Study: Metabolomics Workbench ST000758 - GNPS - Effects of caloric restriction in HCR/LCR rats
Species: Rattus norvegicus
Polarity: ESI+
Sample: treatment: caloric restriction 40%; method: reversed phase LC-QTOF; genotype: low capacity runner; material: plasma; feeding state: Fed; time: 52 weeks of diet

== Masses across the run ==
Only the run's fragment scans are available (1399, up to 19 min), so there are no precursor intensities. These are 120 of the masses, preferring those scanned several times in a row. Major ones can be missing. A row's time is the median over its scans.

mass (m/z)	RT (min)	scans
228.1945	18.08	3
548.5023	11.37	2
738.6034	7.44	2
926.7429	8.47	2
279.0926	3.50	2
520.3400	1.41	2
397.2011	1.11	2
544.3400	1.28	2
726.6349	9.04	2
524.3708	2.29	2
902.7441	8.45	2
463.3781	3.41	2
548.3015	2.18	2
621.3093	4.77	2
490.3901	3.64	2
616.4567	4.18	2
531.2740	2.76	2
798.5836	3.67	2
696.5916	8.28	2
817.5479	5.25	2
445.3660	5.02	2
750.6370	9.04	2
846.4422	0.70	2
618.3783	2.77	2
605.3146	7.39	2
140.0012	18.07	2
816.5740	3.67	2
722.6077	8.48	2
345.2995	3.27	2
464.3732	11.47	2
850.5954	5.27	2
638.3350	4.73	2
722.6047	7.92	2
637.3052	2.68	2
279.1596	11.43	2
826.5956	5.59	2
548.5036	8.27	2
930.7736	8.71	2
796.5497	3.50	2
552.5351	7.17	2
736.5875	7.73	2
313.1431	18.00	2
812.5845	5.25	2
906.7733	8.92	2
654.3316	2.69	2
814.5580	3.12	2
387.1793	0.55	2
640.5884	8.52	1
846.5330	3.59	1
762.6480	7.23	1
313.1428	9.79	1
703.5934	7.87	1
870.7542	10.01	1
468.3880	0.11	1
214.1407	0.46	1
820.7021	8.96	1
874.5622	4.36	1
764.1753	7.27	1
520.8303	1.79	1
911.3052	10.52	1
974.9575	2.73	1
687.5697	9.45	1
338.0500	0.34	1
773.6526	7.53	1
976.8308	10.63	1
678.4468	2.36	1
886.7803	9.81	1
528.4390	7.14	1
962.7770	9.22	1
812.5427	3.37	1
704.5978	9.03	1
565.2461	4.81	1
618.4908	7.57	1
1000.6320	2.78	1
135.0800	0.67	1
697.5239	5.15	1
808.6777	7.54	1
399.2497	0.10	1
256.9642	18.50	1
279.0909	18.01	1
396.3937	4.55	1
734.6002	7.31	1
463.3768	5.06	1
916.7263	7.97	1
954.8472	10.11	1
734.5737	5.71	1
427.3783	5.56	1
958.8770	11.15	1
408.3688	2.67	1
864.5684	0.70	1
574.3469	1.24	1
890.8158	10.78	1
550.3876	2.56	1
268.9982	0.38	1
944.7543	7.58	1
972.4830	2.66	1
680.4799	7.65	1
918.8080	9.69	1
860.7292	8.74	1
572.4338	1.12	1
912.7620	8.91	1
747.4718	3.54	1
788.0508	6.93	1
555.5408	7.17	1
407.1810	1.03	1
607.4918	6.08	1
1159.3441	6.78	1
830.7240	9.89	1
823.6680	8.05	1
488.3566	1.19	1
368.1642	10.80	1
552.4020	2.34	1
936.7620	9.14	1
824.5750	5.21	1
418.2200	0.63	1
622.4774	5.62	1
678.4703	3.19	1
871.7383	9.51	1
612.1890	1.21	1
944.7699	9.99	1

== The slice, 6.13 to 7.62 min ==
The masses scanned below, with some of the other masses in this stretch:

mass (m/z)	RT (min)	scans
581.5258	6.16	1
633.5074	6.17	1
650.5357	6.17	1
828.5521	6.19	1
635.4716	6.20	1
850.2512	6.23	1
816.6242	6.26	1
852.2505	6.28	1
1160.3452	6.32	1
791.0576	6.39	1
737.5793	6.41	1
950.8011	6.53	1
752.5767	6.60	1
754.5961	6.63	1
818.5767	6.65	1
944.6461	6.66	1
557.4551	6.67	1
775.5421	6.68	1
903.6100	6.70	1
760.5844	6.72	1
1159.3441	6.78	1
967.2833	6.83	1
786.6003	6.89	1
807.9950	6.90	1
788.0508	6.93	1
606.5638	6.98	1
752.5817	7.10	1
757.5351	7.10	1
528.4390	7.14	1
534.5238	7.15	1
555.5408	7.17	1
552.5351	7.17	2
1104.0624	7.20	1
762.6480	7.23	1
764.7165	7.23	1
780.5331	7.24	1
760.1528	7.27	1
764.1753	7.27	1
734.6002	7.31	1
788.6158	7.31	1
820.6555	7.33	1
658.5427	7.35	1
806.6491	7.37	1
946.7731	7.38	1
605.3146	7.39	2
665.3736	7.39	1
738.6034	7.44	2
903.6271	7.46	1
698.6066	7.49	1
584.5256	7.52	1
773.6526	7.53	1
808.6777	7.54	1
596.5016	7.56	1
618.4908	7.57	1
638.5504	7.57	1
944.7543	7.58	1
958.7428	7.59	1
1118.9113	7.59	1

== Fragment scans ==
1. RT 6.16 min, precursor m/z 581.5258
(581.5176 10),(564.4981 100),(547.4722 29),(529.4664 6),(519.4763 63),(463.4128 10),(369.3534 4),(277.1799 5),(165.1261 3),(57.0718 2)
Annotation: Formula candidates: C35H69N2O4+, score 0.91. Under C35H69N2O4+: fragments: 564.4981 C35H66NO4+, 519.4763 C34H63O3+, 463.4128 C30H55O3+, 277.1799 C17H25O3+. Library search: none.

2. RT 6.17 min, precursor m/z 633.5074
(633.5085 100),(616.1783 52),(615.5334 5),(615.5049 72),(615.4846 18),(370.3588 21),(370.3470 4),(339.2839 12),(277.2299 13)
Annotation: Ion formula C39H69O6+; adduct and structure open. A better scan would help confirm this.

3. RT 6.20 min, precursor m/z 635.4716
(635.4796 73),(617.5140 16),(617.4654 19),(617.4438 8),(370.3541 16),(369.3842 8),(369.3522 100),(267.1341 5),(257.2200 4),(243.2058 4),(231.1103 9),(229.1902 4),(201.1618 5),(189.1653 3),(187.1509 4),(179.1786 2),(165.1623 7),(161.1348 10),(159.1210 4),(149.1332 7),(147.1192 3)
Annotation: Losses from the precursor: H2O to 617.4654. Small ions: 149.1332 C11H17+. Formula: undetermined. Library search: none.

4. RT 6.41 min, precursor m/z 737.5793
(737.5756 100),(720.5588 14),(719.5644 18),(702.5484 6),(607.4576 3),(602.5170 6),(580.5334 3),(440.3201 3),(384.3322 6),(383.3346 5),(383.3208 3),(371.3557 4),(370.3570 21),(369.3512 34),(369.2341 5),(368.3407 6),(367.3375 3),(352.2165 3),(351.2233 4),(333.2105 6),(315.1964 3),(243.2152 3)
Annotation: Formula: undetermined. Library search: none.

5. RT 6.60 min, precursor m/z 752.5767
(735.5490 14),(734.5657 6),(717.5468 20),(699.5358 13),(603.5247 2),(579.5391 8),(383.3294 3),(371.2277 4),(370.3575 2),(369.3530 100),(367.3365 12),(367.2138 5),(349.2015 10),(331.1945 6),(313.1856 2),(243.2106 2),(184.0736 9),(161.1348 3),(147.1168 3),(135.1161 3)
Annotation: Likely formula C47H74O6 ([M+NH4]+, ion C47H78NO6+). Estimated probability 0.95.
Peak assignments:
349.2015 C20H29O5+
367.2138 C20H31O6+
367.3365 C27H43+
369.3530 C27H45+
699.5358 C47H71O4+ (loss of 2 H2O + NH3)
717.5468 C47H73O5+ (loss of H2O + NH3)

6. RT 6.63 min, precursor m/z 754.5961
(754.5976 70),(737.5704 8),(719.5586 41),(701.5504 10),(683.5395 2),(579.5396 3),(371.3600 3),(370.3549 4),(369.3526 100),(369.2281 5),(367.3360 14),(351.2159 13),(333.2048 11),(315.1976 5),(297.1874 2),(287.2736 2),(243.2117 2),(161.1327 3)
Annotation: Likely formula C47H76O6 ([M+NH4]+, ion C47H80NO6+). Estimated probability 1.00.
Peak assignments:
315.1976 C20H27O3+
333.2048 C20H29O4+
351.2159 C20H31O5+
367.3360 C27H43+
369.2281 C20H33O6+
369.3526 C27H45+
701.5504 C47H73O4+ (loss of 2 H2O + NH3)
719.5586 C47H75O5+ (loss of H2O + NH3)
737.5704 C47H77O6+ (loss of NH3)
754.5976 precursor
Possible structures for C47H76O6 [M+NH4]+ (probability):
CCCCCC(C=CC1C2CC(OO2)C1CC=CCCCC(=O)OC1CCC2(C)C(=CCC3C2CCC2(C)C(C(C)CCCC(C)C)CCC32)C1)OO: 0.09
CCCCCC(O)C=CC1C(=O)CC(O)C1CC(=O)CCCCC(=O)OC1CCC2(C)C(=CCC3C2CCC2(C)C(C(C)CCCC(C)C)CCC32)C1 (in silico): 0.08
CCCCCC=CCC(C=CC1C2CC(OO2)C1CCCC(=O)OC1CCC2(C)C(=CCC3C2CCC2(C)C(C(C)CCCC(C)C)CCC32)C1)OO: 0.06
CCCCCC=CC=CC1CC(C(CC=CCCCC(=O)OC2CCC3(C)C(=CCC4C3CCC3(C)C(C(C)CCCC(C)C)CCC43)C2)OO)OO1: 0.04
other: 0.73

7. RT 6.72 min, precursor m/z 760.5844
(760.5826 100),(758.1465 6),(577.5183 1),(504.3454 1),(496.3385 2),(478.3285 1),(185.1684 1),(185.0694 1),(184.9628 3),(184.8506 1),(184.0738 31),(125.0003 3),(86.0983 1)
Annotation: phosphatidylcholine; PC 34:1; C42H82NO8P; [M+H]+.
Peak assignments:
125.0003 C2H6O4P+
184.0738 C5H15NO4P+
496.3385 C24H51NO7P+
760.5826 precursor

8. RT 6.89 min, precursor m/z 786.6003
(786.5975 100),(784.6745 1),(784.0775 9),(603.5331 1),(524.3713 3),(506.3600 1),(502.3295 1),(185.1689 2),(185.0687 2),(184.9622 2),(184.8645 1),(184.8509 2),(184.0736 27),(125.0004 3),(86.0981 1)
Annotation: [M+H]+ of PC 36:2, C44H84NO8P (rule-based lipid annotation). Sum composition; the individual chains are not resolved.
Peak assignments:
125.0004 C2H6O4P+
184.0736 C5H15NO4P+
502.3295 C26H49NO6P+
524.3713 C26H55NO7P+
603.5331 C39H71O4+
786.5975 precursor

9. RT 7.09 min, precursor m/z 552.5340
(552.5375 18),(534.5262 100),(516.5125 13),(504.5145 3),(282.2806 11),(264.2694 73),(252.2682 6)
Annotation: [M+H]+ of Cer 18:1;O2/17:0, C35H69NO3 (rule-based lipid annotation).
Peak assignments:
252.2682 C17H34N+
264.2694 C18H34N+
282.2806 C18H36NO+
516.5125 C35H66NO+ (loss of 2 H2O)
534.5262 C35H68NO2+ (loss of H2O)
552.5375 precursor

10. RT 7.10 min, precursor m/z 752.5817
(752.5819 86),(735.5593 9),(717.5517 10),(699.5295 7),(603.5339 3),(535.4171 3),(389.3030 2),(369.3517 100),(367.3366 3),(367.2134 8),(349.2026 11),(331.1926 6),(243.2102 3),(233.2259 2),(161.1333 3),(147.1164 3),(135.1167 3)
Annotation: Likely formula C47H74O6 ([M+NH4]+, ion C47H78NO6+). Estimated probability 0.96.
Peak assignments:
331.1926 C20H27O4+
349.2026 C20H29O5+
367.2134 C20H31O6+
369.3517 C27H45+
735.5593 C47H75O6+ (loss of NH3)
752.5819 precursor

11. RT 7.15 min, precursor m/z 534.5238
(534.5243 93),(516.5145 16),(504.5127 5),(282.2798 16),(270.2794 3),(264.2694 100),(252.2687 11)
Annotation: Appears at about the same time as scan 9, and the two masses fit one molecule, C35H69NO3, as [M+H]+ there and [M+H-H2O]+ here. So this ion is probably C35H68NO2+.
Peak assignments:
252.2687 C17H34N+
264.2694 C18H34N+
282.2798 C18H36NO+
504.5127 C34H66NO+ (loss of CH2O)
516.5145 C35H66NO+ (loss of H2O)
534.5243 precursor

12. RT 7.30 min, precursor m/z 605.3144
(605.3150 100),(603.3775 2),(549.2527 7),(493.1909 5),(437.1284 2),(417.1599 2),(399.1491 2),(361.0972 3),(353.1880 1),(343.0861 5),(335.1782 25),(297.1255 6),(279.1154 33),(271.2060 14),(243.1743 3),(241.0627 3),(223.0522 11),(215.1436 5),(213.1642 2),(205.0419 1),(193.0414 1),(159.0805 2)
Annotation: Formula C33H50O6P2, ion [M+H]+. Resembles Bis (2,4-di-tert-butylphenyl) pentaerythritol diphosphite (CC(C)(C)c1ccc(OP2OCC3(CO2)COP(Oc2ccc(C(C)(C)C)cc2C(C)(C)C)OC3)c(C(C)(C)C)c1) but not peak for peak; possibly an isomer.
Peak assignments:
159.0805 C11H11O+
213.1642 C16H21+
215.1436 C15H19O+
223.0522 C11H12O3P+
243.1743 C17H23O+
271.2060 C19H27O+
279.1154 C15H20O3P+
335.1782 C19H28O3P+
605.3150 precursor

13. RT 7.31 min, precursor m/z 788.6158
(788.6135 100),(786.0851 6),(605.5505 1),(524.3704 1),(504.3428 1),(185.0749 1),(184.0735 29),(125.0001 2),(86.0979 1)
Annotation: Level 3: PC 36:1 | C44H86NO8P | [M+H]+.
Peak assignments:
125.0001 C2H6O4P+
184.0735 C5H15NO4P+
524.3704 C26H55NO7P+
788.6135 precursor

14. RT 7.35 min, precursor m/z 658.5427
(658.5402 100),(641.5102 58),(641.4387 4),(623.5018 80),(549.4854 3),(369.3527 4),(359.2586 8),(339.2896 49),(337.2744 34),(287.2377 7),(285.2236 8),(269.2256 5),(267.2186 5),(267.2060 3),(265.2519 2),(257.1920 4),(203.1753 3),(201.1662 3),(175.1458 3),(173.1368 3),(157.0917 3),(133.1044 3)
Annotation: Level 3: DG 38:6 | C41H68O5 | [M+NH4]+.
Peak assignments:
257.1920 C18H25O+
269.2256 C20H29+
285.2236 C20H29O+
287.2377 C20H31O+
337.2744 C21H37O3+
339.2896 C21H39O3+
359.2586 C23H35O3+
369.3527 C27H45+
623.5018 C41H67O4+ (loss of H2O + NH3)
658.5402 precursor

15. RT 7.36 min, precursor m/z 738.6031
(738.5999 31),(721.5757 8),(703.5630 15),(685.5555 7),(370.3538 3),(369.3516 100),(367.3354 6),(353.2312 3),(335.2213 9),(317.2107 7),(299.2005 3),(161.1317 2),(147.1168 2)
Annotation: [M+NH4]+ of C47H76O5; a weak lead is CCCCCC(O)C=CC1C(O)CC(=O)C1CC=CCCCC(=O)OC1CCC2(C)C(=CCC3C2CCC2(C)C(C(C)CCCC(C)C)CCC32)C1 or something close to it. Estimated probability 0.51.
Peak assignments:
317.2107 C20H29O3+
335.2213 C20H31O4+
367.3354 C27H43+
369.3516 C27H45+
685.5555 C47H73O3+ (loss of 2 H2O + NH3)
721.5757 C47H77O5+ (loss of NH3)
738.5999 precursor
Possible structures for C47H76O5 [M+NH4]+ (probability):
CCCCCC(O)C=CC1C(O)CC(=O)C1CC=CCCCC(=O)OC1CCC2(C)C(=CCC3C2CCC2(C)C(C(C)CCCC(C)C)CCC32)C1: 0.30
other: 0.70

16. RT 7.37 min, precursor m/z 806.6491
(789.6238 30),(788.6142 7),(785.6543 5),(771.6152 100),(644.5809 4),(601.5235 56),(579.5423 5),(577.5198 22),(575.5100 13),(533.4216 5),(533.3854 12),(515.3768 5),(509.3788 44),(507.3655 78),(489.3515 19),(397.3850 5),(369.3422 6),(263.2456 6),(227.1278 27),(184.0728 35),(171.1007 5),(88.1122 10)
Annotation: Losses from the precursor: NH3 to 789.6238, H2O + NH3 to 771.6152. Small ions: 88.1122 C5H14N+. Formula: undetermined. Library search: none.

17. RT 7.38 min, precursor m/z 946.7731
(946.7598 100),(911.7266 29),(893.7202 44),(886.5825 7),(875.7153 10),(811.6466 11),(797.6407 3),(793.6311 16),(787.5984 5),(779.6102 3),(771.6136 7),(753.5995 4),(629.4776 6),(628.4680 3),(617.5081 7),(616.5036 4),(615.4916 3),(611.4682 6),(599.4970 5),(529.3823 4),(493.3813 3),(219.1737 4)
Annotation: Best ion formula, uncertain: C50H108NO14+. Another ion of the same compound would help confirm this.

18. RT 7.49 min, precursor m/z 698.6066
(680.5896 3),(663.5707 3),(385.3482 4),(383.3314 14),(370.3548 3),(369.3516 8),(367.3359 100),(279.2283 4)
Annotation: Probably CE 18:2;O2, C45H76O4, as [M+NH4]+. Estimated probability 0.88.
Peak assignments:
367.3359 C27H43+
369.3516 C27H45+
383.3314 C27H43O+
385.3482 C27H45O+

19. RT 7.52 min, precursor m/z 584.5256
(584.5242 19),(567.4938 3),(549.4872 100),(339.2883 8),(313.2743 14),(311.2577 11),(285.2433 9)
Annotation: Likely formula C35H66O5 ([M+NH4]+, ion C35H70NO5+). Estimated probability 1.00.
Peak assignments:
285.2433 C17H33O3+
311.2577 C19H35O3+
313.2743 C19H37O3+
339.2883 C21H39O3+
549.4872 C35H65O4+ (loss of H2O + NH3)
584.5242 precursor

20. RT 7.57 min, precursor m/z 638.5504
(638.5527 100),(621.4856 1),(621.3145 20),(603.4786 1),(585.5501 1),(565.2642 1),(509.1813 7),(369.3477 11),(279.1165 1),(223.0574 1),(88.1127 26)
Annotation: Ion formula C42H72NO3+; adduct and structure open.

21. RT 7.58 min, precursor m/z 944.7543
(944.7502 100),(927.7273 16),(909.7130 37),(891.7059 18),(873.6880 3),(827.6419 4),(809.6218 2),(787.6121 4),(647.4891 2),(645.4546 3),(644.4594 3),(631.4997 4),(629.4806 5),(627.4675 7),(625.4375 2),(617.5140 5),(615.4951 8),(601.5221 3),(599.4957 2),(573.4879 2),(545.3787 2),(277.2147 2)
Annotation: Best ion formula, uncertain: C57H102NO9+. A better scan would help confirm this.

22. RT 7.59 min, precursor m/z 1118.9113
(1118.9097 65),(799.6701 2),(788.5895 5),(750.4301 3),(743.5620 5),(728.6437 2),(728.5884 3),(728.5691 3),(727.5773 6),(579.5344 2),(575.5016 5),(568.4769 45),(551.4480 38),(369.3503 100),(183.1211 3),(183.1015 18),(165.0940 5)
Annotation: Best ion formula, uncertain: C74H120NO6+. Another ion of the same compound would help confirm this. Estimated probability 0.71.
Peak assignments:
183.1015 C10H15O3+
369.3503 C27H45+
743.5620 C49H75O5+
1118.9097 precursor

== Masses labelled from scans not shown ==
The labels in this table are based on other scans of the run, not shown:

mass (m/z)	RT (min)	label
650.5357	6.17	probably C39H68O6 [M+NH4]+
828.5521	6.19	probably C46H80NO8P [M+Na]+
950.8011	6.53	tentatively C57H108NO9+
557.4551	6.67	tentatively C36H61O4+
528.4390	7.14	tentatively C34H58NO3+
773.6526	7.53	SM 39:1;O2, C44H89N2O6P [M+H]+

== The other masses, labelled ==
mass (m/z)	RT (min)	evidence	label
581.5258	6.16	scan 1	unknown
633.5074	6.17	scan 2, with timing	probably [M+H]+ of the molecule that gives 650.5357 (C39H68O6)
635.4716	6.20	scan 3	unknown
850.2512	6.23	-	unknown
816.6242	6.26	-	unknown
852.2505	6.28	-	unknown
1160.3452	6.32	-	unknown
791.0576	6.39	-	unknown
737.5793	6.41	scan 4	unknown
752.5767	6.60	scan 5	probably C47H74O6 [M+NH4]+
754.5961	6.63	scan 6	probably C47H76O6 [M+NH4]+
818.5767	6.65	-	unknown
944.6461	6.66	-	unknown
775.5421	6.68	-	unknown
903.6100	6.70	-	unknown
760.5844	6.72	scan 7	PC 34:1, C42H82NO8P [M+H]+
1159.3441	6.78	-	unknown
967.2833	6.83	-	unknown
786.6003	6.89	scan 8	PC 36:2, C44H84NO8P [M+H]+
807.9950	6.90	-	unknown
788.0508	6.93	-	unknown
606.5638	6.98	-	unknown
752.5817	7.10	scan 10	probably C47H74O6 [M+NH4]+
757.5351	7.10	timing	probably [M+Na]+ of the molecule that gives 752.5817 (C47H74O6)
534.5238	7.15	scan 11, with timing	probably [M+H-H2O]+ of the molecule that gives 552.5351 (Cer 18:1;O2/17:0)
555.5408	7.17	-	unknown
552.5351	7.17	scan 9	Cer 18:1;O2/17:0, C35H69NO3 [M+H]+
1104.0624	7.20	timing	probably [2M+H]+ of the molecule that gives 552.5351 (Cer 18:1;O2/17:0)
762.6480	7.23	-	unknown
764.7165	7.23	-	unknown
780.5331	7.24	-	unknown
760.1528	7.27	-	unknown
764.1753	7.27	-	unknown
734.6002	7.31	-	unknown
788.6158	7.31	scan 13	PC 36:1, C44H86NO8P [M+H]+
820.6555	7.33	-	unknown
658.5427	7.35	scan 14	DG 38:6, C41H68O5 [M+NH4]+
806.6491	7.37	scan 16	unknown
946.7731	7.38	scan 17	tentatively C50H108NO14+
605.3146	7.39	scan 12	tentatively Bis (2,4-di-tert-butylphenyl) pentaerythritol diphosphite or an isomer, C33H50O6P2 [M+H]+, usually a lab contaminant
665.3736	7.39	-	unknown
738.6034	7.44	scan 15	tentatively CCCCCC(O)C=CC1C(O)CC(=O)C1CC=CCCCC(=O)OC1CCC2(C)C(=CCC3C2CCC2(C)C(C(C)CCCC(C)C)CCC32)C1 or an isomer, C47H76O5 [M+NH4]+
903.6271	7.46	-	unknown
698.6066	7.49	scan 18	likely CE 18:2;O2, C45H76O4 [M+NH4]+
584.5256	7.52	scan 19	probably C35H66O5 [M+NH4]+
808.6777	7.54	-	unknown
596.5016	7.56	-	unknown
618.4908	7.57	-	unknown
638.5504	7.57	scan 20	probably C42H72NO3+
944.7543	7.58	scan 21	tentatively C57H102NO9+
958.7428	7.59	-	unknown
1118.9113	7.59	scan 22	tentatively C74H120NO6+

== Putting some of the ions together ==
- At 6.17 min, 2 masses probably come from one molecule, C39H68O6: 650.5357 [M+NH4]+ and 633.5074 [M+H]+.
- At 7.10 min, 2 masses probably come from one molecule, C47H74O6: 752.5817 [M+NH4]+ and 757.5351 [M+Na]+.
- At 7.17 min, 3 masses probably come from one molecule, Cer 18:1;O2/17:0 (C35H69NO3): 552.5351 [M+H]+, 534.5238 [M+H-H2O]+ and 1104.0624 [2M+H]+.